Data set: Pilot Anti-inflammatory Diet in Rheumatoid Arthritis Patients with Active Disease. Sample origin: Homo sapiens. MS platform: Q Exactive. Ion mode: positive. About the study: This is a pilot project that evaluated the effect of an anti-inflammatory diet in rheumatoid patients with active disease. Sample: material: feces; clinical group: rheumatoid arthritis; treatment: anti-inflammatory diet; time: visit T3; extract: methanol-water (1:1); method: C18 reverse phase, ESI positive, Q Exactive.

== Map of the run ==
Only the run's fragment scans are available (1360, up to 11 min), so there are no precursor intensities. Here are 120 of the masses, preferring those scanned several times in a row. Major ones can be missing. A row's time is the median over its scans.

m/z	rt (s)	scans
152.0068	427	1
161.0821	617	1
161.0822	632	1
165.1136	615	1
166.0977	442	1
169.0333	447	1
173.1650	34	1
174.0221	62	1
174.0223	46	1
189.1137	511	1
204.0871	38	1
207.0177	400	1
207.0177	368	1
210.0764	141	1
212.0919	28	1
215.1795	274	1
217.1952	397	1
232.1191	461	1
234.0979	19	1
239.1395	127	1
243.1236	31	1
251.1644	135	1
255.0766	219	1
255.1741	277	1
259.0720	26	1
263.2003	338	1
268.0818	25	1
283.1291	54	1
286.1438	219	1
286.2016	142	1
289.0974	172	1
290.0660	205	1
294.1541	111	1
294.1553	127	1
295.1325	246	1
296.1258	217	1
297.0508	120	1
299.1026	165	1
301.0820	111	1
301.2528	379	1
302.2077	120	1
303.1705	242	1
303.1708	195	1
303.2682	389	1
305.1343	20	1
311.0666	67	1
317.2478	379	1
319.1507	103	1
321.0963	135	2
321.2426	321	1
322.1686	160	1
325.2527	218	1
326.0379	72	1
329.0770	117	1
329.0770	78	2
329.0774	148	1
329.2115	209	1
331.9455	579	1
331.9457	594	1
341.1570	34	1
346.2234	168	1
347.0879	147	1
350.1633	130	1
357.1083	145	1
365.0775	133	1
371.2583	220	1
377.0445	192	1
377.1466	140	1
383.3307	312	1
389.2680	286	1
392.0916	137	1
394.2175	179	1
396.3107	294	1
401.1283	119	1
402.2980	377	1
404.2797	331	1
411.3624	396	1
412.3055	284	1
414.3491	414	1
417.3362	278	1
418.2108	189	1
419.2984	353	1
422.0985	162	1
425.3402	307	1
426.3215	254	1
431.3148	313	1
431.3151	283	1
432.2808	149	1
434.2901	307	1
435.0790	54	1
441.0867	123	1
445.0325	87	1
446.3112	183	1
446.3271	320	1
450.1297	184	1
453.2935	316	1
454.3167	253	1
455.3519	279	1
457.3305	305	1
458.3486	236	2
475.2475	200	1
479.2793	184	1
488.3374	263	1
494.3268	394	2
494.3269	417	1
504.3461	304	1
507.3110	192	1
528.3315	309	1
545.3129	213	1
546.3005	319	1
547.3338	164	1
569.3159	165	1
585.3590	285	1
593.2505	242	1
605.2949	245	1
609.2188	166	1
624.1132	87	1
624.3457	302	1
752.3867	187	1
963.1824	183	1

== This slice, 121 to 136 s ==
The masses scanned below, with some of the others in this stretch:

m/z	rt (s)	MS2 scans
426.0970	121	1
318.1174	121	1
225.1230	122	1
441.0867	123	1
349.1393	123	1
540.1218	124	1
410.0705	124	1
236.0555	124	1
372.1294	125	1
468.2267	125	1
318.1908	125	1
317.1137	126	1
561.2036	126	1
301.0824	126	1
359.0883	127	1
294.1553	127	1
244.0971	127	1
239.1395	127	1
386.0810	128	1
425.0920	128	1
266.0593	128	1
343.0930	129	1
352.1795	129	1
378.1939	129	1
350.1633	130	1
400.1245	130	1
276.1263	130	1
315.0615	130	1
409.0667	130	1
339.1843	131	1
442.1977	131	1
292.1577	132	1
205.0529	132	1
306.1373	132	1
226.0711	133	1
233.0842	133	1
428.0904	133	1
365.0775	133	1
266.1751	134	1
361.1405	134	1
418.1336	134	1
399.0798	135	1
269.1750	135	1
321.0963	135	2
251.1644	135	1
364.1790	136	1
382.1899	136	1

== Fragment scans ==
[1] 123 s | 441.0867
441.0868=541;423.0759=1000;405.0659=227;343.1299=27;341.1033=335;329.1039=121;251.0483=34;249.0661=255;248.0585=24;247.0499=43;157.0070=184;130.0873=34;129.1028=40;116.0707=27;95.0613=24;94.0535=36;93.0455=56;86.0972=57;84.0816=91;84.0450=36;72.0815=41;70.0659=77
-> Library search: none. Tentative formulas, best first: C20H17N4O6S+ 0.26. Neutral losses: H2O to 423.0759, 2 H2O to 405.0659. By mass alone: 93.0455 C5H5N2+, 86.0972 C5H12N+, 84.0816 C5H10N+, 70.0659 C4H8N+.

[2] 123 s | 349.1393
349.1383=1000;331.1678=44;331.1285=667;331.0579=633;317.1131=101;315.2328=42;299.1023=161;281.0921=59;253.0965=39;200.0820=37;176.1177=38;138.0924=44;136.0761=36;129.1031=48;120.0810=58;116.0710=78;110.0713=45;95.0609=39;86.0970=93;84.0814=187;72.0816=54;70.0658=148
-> Likely formula C17H20N2O6 ([M+H]+, ion C17H21N2O6+). Estimated probability 0.78.
Fragment ions: 349.1383 C17H21N2O6+ (precursor); 331.1285 C17H19N2O5+ loss of H2O; 317.1131 C16H17N2O5+ loss of CH4O; 299.1023 C16H15N2O4+; 281.0921 C16H13N2O3+; 138.0924 C8H12NO+; 136.0761 C8H10NO+; 129.1031 C6H13N2O+; 120.0810 C8H10N+; 116.0710 C5H10NO2+; 95.0609 C5H7N2+; 86.0970 C5H12N+; 84.0814 C5H10N+; 72.0816 C4H10N+; 70.0658 C4H8N+

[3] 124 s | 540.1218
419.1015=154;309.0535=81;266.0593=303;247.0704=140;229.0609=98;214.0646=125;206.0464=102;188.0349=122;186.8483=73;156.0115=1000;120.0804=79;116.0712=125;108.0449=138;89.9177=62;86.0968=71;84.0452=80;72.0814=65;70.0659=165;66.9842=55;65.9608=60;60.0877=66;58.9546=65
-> Likely formula C21H25N5O8S2 ([M+H]+, ion C21H26N5O8S2+). Estimated probability 0.74.
Fragment ions: 419.1015 C18H19N4O6S+; 156.0115 C6H6NO2S+; 120.0804 C8H10N+; 116.0712 C5H10NO2+; 108.0449 C6H6NO+; 86.0968 C5H12N+; 84.0452 C4H6NO+; 72.0814 C4H10N+; 70.0659 C4H8N+; 66.9842 H3O2S+

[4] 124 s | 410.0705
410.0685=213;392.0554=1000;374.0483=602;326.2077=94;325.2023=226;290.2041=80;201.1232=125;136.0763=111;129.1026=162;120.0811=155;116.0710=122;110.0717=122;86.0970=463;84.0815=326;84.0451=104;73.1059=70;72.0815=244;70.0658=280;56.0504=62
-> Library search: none. Formula: undetermined. By mass alone: 136.0763 C8H10NO+, 129.1026 C6H13N2O+, 120.0811 C8H10N+, 116.0710 C5H10NO2+, 110.0717 C5H8N3+, 86.0970 C5H12N+, 84.0815 C5H10N+, 84.0451 C4H6NO+, 72.0815 C4H10N+, 70.0658 C4H8N+.

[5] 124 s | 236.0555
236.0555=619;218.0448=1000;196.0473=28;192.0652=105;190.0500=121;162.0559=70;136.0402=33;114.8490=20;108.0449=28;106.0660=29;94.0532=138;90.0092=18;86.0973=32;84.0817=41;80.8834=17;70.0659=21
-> Composition C11H10NO5+; not identified further. Estimated probability 1.00.
Fragment ions: 236.0555 C11H10NO5+ (precursor); 218.0448 C11H8NO4+ loss of H2O; 192.0652 C10H10NO3+ loss of CO2; 190.0500 C10H8NO3+ loss of CH2O2; 162.0559 C9H8NO2+ loss of C2H2O3

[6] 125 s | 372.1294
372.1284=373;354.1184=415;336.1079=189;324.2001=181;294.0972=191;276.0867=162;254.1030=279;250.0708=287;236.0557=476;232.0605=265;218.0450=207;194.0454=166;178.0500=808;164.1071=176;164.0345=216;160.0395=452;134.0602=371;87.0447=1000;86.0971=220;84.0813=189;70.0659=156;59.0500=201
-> Likely formula C16H21NO9 ([M+H]+, ion C16H22NO9+). Estimated probability 0.94.
Fragment ions: 372.1284 C16H22NO9+ (precursor); 354.1184 C16H20NO8+ loss of H2O; 336.1079 C16H18NO7+ loss of 2 H2O; 294.0972 C14H16NO6+ loss of C2H6O3; 276.0867 C14H14NO5+; 254.1030 C12H16NO5+; 250.0708 C12H12NO5+; 236.0557 C11H10NO5+; 194.0454 C9H8NO4+; 178.0500 C9H8NO3+; 164.1071 C10H14NO+; 164.0345 C8H6NO3+; 160.0395 C9H6NO2+; 134.0602 C8H8NO+; 87.0447 C4H7O2+; 86.0971 C5H12N+; 84.0813 C5H10N+; 70.0659 C4H8N+; 59.0500 C3H7O+

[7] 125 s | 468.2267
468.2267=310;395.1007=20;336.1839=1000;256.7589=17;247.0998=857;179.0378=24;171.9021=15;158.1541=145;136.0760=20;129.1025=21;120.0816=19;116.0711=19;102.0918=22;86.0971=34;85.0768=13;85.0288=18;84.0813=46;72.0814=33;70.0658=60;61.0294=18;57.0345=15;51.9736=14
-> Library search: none. Tentative formulas, best first: C20H38NO9S+ 0.28. Neutral losses: C5H8O4 to 336.1839. By mass alone: 158.1541 C9H20NO+, 70.0658 C4H8N+.

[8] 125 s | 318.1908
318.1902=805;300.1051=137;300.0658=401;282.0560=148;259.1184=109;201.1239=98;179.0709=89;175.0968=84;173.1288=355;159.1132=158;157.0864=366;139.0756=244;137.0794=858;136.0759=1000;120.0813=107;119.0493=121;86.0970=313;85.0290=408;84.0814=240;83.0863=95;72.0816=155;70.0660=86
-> A weak lead: CAR 8:1;O2, C15H27NO6, [M+H]+. This scan alone may not settle the call. Estimated probability 0.63.
Fragment ions: 318.1902 C15H28NO6+ (precursor); 259.1184 C12H19O6+ loss of C3H9N; 175.0968 C8H15O4+; 157.0864 C8H13O3+; 139.0756 C8H11O2+; 136.0759 C8H10NO+; 120.0813 C8H10N+; 119.0493 C8H7O+; 86.0970 C5H12N+; 85.0290 C4H5O2+; 84.0814 C5H10N+; 83.0863 C6H11+; 72.0816 C4H10N+; 70.0660 C4H8N+

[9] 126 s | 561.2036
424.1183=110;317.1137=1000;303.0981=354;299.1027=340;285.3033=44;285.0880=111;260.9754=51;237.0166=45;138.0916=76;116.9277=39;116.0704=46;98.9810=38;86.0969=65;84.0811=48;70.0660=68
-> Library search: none. Formula: undetermined. By mass alone: 138.0916 C8H12NO+, 86.0969 C5H12N+.

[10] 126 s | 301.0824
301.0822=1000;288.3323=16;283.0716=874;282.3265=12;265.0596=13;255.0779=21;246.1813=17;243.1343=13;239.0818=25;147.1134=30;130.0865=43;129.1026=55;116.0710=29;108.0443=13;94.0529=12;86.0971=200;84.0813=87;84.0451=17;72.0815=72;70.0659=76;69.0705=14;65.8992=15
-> Likely formula C15H12N2O5 ([M+H]+, ion C15H13N2O5+). Estimated probability 0.82.
Structure candidates for C15H12N2O5 [M+H]+, most likely first: CN(C)c1ccc2nc3c(C(=O)O)cc(=O)c(O)c-3oc2c1 (0.27); CC(=O)c1cc(N=Nc2ccc(O)c(C(=O)O)c2)ccc1O (0.09); 5-[[4-(carboxymethyl)phenyl]diazenyl]-2-hydroxybenzoic acid, O=C(O)Cc1ccc(N=Nc2ccc(O)c(C(=O)O)c2)cc1 (0.07); not listed (0.57)
Fragment ions: 301.0822 C15H13N2O5+ (precursor); 283.0716 C15H11N2O4+ loss of H2O

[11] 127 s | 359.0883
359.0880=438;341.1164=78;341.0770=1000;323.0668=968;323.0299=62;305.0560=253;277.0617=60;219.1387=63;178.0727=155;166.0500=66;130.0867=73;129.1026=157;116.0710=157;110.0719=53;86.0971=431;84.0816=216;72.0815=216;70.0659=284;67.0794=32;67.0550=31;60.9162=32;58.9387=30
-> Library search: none. Tentative formulas, best first: C17H15N2O7+ 0.47. Neutral losses: 2 H2O to 323.0668. By mass alone: 130.0867 C6H12NO2+, 129.1026 C6H13N2O+, 116.0710 C5H10NO2+, 86.0971 C5H12N+, 84.0816 C5H10N+, 72.0815 C4H10N+, 70.0659 C4H8N+.

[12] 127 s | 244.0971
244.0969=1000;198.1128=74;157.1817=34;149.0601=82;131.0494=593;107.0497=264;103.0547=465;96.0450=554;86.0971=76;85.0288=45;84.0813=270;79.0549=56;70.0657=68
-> Composition C14H14NO3+; not identified further. Estimated probability 0.94.
Fragment ions: 244.0969 C14H14NO3+ (precursor); 149.0601 C9H9O2+ loss of C5H5NO; 131.0494 C9H7O+; 107.0497 C7H7O+; 103.0547 C8H7+; 96.0450 C5H6NO+; 85.0288 C4H5O2+; 79.0549 C6H7+; 70.0657 C4H8N+

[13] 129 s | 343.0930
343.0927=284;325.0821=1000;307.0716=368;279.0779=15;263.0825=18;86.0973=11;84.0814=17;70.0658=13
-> Composition C17H15N2O6+; not identified further. Estimated probability 0.95.
Fragment ions: 343.0927 C17H15N2O6+ (precursor); 325.0821 C17H13N2O5+ loss of H2O; 307.0716 C17H11N2O4+ loss of 2 H2O

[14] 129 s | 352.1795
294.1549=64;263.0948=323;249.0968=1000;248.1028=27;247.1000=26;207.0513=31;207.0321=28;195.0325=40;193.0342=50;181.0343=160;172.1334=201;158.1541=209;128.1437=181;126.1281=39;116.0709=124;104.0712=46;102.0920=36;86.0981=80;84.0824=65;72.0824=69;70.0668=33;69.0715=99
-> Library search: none. Formula: undetermined. By mass alone: 172.1334 C9H18NO2+, 158.1541 C9H20NO+, 128.1437 C8H18N+, 116.0709 C5H10NO2+.

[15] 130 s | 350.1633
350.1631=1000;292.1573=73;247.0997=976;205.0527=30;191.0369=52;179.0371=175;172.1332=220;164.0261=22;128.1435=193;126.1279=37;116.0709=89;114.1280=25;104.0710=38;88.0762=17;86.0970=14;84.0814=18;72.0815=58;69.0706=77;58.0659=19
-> Likely formula C18H24ClN3O2 ([M+H]+, ion C18H25ClN3O2+). Estimated probability 0.99. Class: Quinolines and derivatives.
Structure candidates for C18H24ClN3O2 [M+H]+, most likely first: CCN(CCCC(C)Nc1ccnc2cc(Cl)ccc12)CC(=O)O (in silico) (0.19); not listed (0.81)
Fragment ions: 350.1631 C18H25ClN3O2+ (precursor); 292.1573 C16H23ClN3+ loss of C2H2O2; 247.0997 C14H16ClN2+; 191.0369 C10H8ClN2+; 179.0371 C9H8ClN2+; 172.1332 C9H18NO2+; 128.1435 C8H18N+; 116.0709 C5H10NO2+; 72.0815 C4H10N+; 69.0706 C5H9+

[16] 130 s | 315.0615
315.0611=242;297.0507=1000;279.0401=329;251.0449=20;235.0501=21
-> Likely formula C15H10N2O6 ([M+H]+, ion C15H11N2O6+). Estimated probability 0.96.
Fragment ions: 315.0611 C15H11N2O6+ (precursor); 297.0507 C15H9N2O5+ loss of H2O

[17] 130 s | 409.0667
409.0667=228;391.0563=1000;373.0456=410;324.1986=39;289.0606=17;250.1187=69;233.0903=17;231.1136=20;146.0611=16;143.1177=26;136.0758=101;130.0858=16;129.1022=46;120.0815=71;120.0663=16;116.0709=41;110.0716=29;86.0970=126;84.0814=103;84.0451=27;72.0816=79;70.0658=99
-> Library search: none. Formula: undetermined. Neutral losses: H2O to 391.0563, 2 H2O to 373.0456. By mass alone: 136.0758 C8H10NO+, 120.0815 C8H10N+, 86.0970 C5H12N+, 84.0814 C5H10N+, 72.0816 C4H10N+, 70.0658 C4H8N+.

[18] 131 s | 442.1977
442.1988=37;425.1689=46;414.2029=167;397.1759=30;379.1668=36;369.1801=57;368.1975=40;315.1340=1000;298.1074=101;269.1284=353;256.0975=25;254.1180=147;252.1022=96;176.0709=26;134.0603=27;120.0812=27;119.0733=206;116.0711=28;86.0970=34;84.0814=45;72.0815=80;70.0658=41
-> Likely formula C23H27N3O6 ([M+H]+, ion C23H28N3O6+). Estimated probability 0.99. Class: Carboxylic acids and derivatives.
Structure candidates for C23H27N3O6 [M+H]+, most likely first: CC(C)C1NC(=O)C(N)Cc2ccc(O)c(c2)Oc2ccc(cc2)CC(C(=O)O)NC1=O (in silico) (0.17); not listed (0.83)
Fragment ions: 442.1988 C23H28N3O6+ (precursor); 414.2029 C22H28N3O5+ loss of CO; 369.1801 C21H25N2O4+ loss of C2H3NO2; 315.1340 C17H19N2O4+; 298.1074 C17H16NO4+; 269.1284 C16H17N2O2+; 254.1180 C16H16NO2+; 252.1022 C16H14NO2+; 119.0733 C8H9N+•; 84.0814 C5H10N+; 72.0815 C4H10N+; 70.0658 C4H8N+

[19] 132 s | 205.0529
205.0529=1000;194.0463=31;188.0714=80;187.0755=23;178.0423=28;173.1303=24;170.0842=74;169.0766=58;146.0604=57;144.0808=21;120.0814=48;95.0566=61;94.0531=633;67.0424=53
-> C11H10ClN2+ fits the precursor's mass; [M+H]+ of C11H9ClN2. Structure not assigned.
Fragment ions: 205.0529 C11H10ClN2+ (precursor); 178.0423 C10H9ClN+ loss of HCN; 170.0842 C11H10N2+•; 169.0766 C11H9N2+ loss of HCl; 94.0531 C5H6N2+•

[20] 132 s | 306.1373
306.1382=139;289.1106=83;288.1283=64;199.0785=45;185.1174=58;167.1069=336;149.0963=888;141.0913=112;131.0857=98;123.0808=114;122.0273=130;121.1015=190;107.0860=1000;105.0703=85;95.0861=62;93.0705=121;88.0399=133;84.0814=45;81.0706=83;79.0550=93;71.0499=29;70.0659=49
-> Likely formula C13H23NO5S ([M+H]+, ion C13H24NO5S+). Estimated probability 0.92. Class: Carboxylic acids and derivatives.
Fragment ions: 306.1382 C13H24NO5S+ (precursor); 289.1106 C13H21O5S+ loss of NH3; 199.0785 C10H15O2S+; 185.1174 C10H17O3+; 167.1069 C10H15O2+; 149.0963 C10H13O+; 141.0913 C8H13O2+; 131.0857 C10H11+; 123.0808 C8H11O+; 122.0273 C3H8NO2S+; 121.1015 C9H13+; 107.0860 C8H11+; 105.0703 C8H9+; 95.0861 C7H11+; 93.0705 C7H9+; 88.0399 C3H6NO2+; 84.0814 C5H10N+; 81.0706 C6H9+; 79.0550 C6H7+; 70.0659 C4H8N+

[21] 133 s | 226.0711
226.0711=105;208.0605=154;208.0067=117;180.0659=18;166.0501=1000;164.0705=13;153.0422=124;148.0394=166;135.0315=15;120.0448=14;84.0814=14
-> Likely formula C10H11NO5 ([M+H]+, ion C10H12NO5+). Estimated probability 0.99. Class: Carboxylic acids and derivatives.
Structure candidates for C10H11NO5 [M+H]+, most likely first: O=C(O)CCNc1cc(C(=O)O)ccc1O (in silico) (0.20); not listed (0.80)
Fragment ions: 226.0711 C10H12NO5+ (precursor); 208.0605 C10H10NO4+ loss of H2O; 166.0501 C8H8NO3+ loss of C2H4O2; 153.0422 C7H7NO3+•; 148.0394 C8H6NO2+ loss of C2H6O3

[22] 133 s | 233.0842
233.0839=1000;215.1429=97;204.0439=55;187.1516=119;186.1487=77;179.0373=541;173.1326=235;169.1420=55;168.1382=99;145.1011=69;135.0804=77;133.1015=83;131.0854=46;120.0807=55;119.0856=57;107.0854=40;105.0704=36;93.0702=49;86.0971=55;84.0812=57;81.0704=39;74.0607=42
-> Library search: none. Formula: undetermined. By mass alone: 145.1011 C11H13+, 131.0854 C10H11+, 120.0807 C8H10N+, 119.0856 C9H11+, 107.0854 C8H11+, 105.0704 C8H9+, 93.0702 C7H9+, 81.0704 C6H9+.

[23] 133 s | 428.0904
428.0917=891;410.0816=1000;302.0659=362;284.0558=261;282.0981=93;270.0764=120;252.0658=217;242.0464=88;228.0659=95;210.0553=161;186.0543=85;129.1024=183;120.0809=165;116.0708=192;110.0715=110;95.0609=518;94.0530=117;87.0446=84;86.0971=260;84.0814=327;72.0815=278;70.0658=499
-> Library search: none. Tentative formulas, best first: C20H18N3O6S+ 0.20. Neutral losses: H2O to 410.0816. By mass alone: 129.1024 C6H13N2O+, 120.0809 C8H10N+, 116.0708 C5H10NO2+, 110.0715 C5H8N3+, 95.0609 C5H7N2+, 87.0446 C4H7O2+, 86.0971 C5H12N+, 84.0814 C5H10N+, 72.0815 C4H10N+, 70.0658 C4H8N+.

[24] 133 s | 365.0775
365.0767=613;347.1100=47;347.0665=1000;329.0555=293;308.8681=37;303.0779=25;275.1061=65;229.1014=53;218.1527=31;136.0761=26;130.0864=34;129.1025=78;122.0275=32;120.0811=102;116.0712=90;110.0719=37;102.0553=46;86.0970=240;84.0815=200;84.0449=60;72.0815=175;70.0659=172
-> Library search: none. Tentative formulas, best first: C19H13N2O6+ 0.59. If right, neutral C19H12N2O6, [M+H]+. If C19H13N2O6+: fragment formulas: 347.0665 C19H11N2O5+, 229.1014 C18H13+. Neutral losses: H2O to 347.0665.

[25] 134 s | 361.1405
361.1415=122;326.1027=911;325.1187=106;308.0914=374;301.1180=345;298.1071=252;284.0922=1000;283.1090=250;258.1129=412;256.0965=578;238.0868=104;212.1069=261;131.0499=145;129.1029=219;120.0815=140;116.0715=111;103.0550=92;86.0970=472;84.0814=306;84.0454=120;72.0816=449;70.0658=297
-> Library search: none. Tentative formulas, best first: C18H21N2O6+ 0.11. By mass alone: 129.1029 C6H13N2O+, 120.0815 C8H10N+, 103.0550 C8H7+, 86.0970 C5H12N+, 84.0814 C5H10N+, 70.0658 C4H8N+.

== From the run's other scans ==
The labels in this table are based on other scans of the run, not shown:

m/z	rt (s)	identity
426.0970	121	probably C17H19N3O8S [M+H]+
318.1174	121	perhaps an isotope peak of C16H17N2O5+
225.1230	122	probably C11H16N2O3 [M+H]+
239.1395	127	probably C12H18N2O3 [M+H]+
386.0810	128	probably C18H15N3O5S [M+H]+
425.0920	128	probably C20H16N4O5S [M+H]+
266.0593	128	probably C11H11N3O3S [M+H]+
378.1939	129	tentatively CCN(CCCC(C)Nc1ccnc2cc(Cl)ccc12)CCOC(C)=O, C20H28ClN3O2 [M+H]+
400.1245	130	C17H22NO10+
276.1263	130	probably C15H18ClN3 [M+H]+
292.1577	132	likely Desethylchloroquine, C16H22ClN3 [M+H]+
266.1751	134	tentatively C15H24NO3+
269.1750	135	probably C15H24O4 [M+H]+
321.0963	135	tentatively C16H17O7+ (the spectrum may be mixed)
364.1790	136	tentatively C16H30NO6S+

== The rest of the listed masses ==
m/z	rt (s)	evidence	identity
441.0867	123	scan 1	not assigned
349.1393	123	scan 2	probably C17H20N2O6 [M+H]+
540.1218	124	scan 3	probably C21H25N5O8S2 [M+H]+
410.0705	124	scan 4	not assigned
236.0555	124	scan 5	C11H10NO5+
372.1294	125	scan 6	probably C16H21NO9 [M+H]+
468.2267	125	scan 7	not assigned
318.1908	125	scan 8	tentatively CAR 8:1;O2, C15H27NO6 [M+H]+
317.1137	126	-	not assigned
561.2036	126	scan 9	not assigned
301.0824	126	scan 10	probably C15H12N2O5 [M+H]+
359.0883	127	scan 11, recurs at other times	not assigned (perhaps background, or a peak's tail)
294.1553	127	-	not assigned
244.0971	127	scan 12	C14H14NO3+
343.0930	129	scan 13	C17H15N2O6+
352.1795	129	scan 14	not assigned
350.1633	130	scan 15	probably C18H24ClN3O2 [M+H]+
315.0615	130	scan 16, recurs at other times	probably C15H10N2O6 [M+H]+ (perhaps background, or a peak's tail)
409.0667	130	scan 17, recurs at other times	not assigned (perhaps background, or a peak's tail)
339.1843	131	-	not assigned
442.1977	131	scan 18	probably C23H27N3O6 [M+H]+
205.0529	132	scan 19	probably C11H9ClN2 [M+H]+
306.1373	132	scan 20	probably C13H23NO5S [M+H]+
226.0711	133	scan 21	probably C10H11NO5 [M+H]+
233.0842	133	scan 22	not assigned
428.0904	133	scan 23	not assigned
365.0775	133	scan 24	not assigned
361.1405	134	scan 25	not assigned
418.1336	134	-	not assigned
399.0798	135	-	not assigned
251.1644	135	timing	probably [M+H-H2O]+ of the molecule that gives 269.1750 (C15H24O4)
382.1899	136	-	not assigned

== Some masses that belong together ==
- At 135 s, 2 masses probably come from one molecule, C15H24O4: 269.1750 [M+H]+ and 251.1644 [M+H-H2O]+.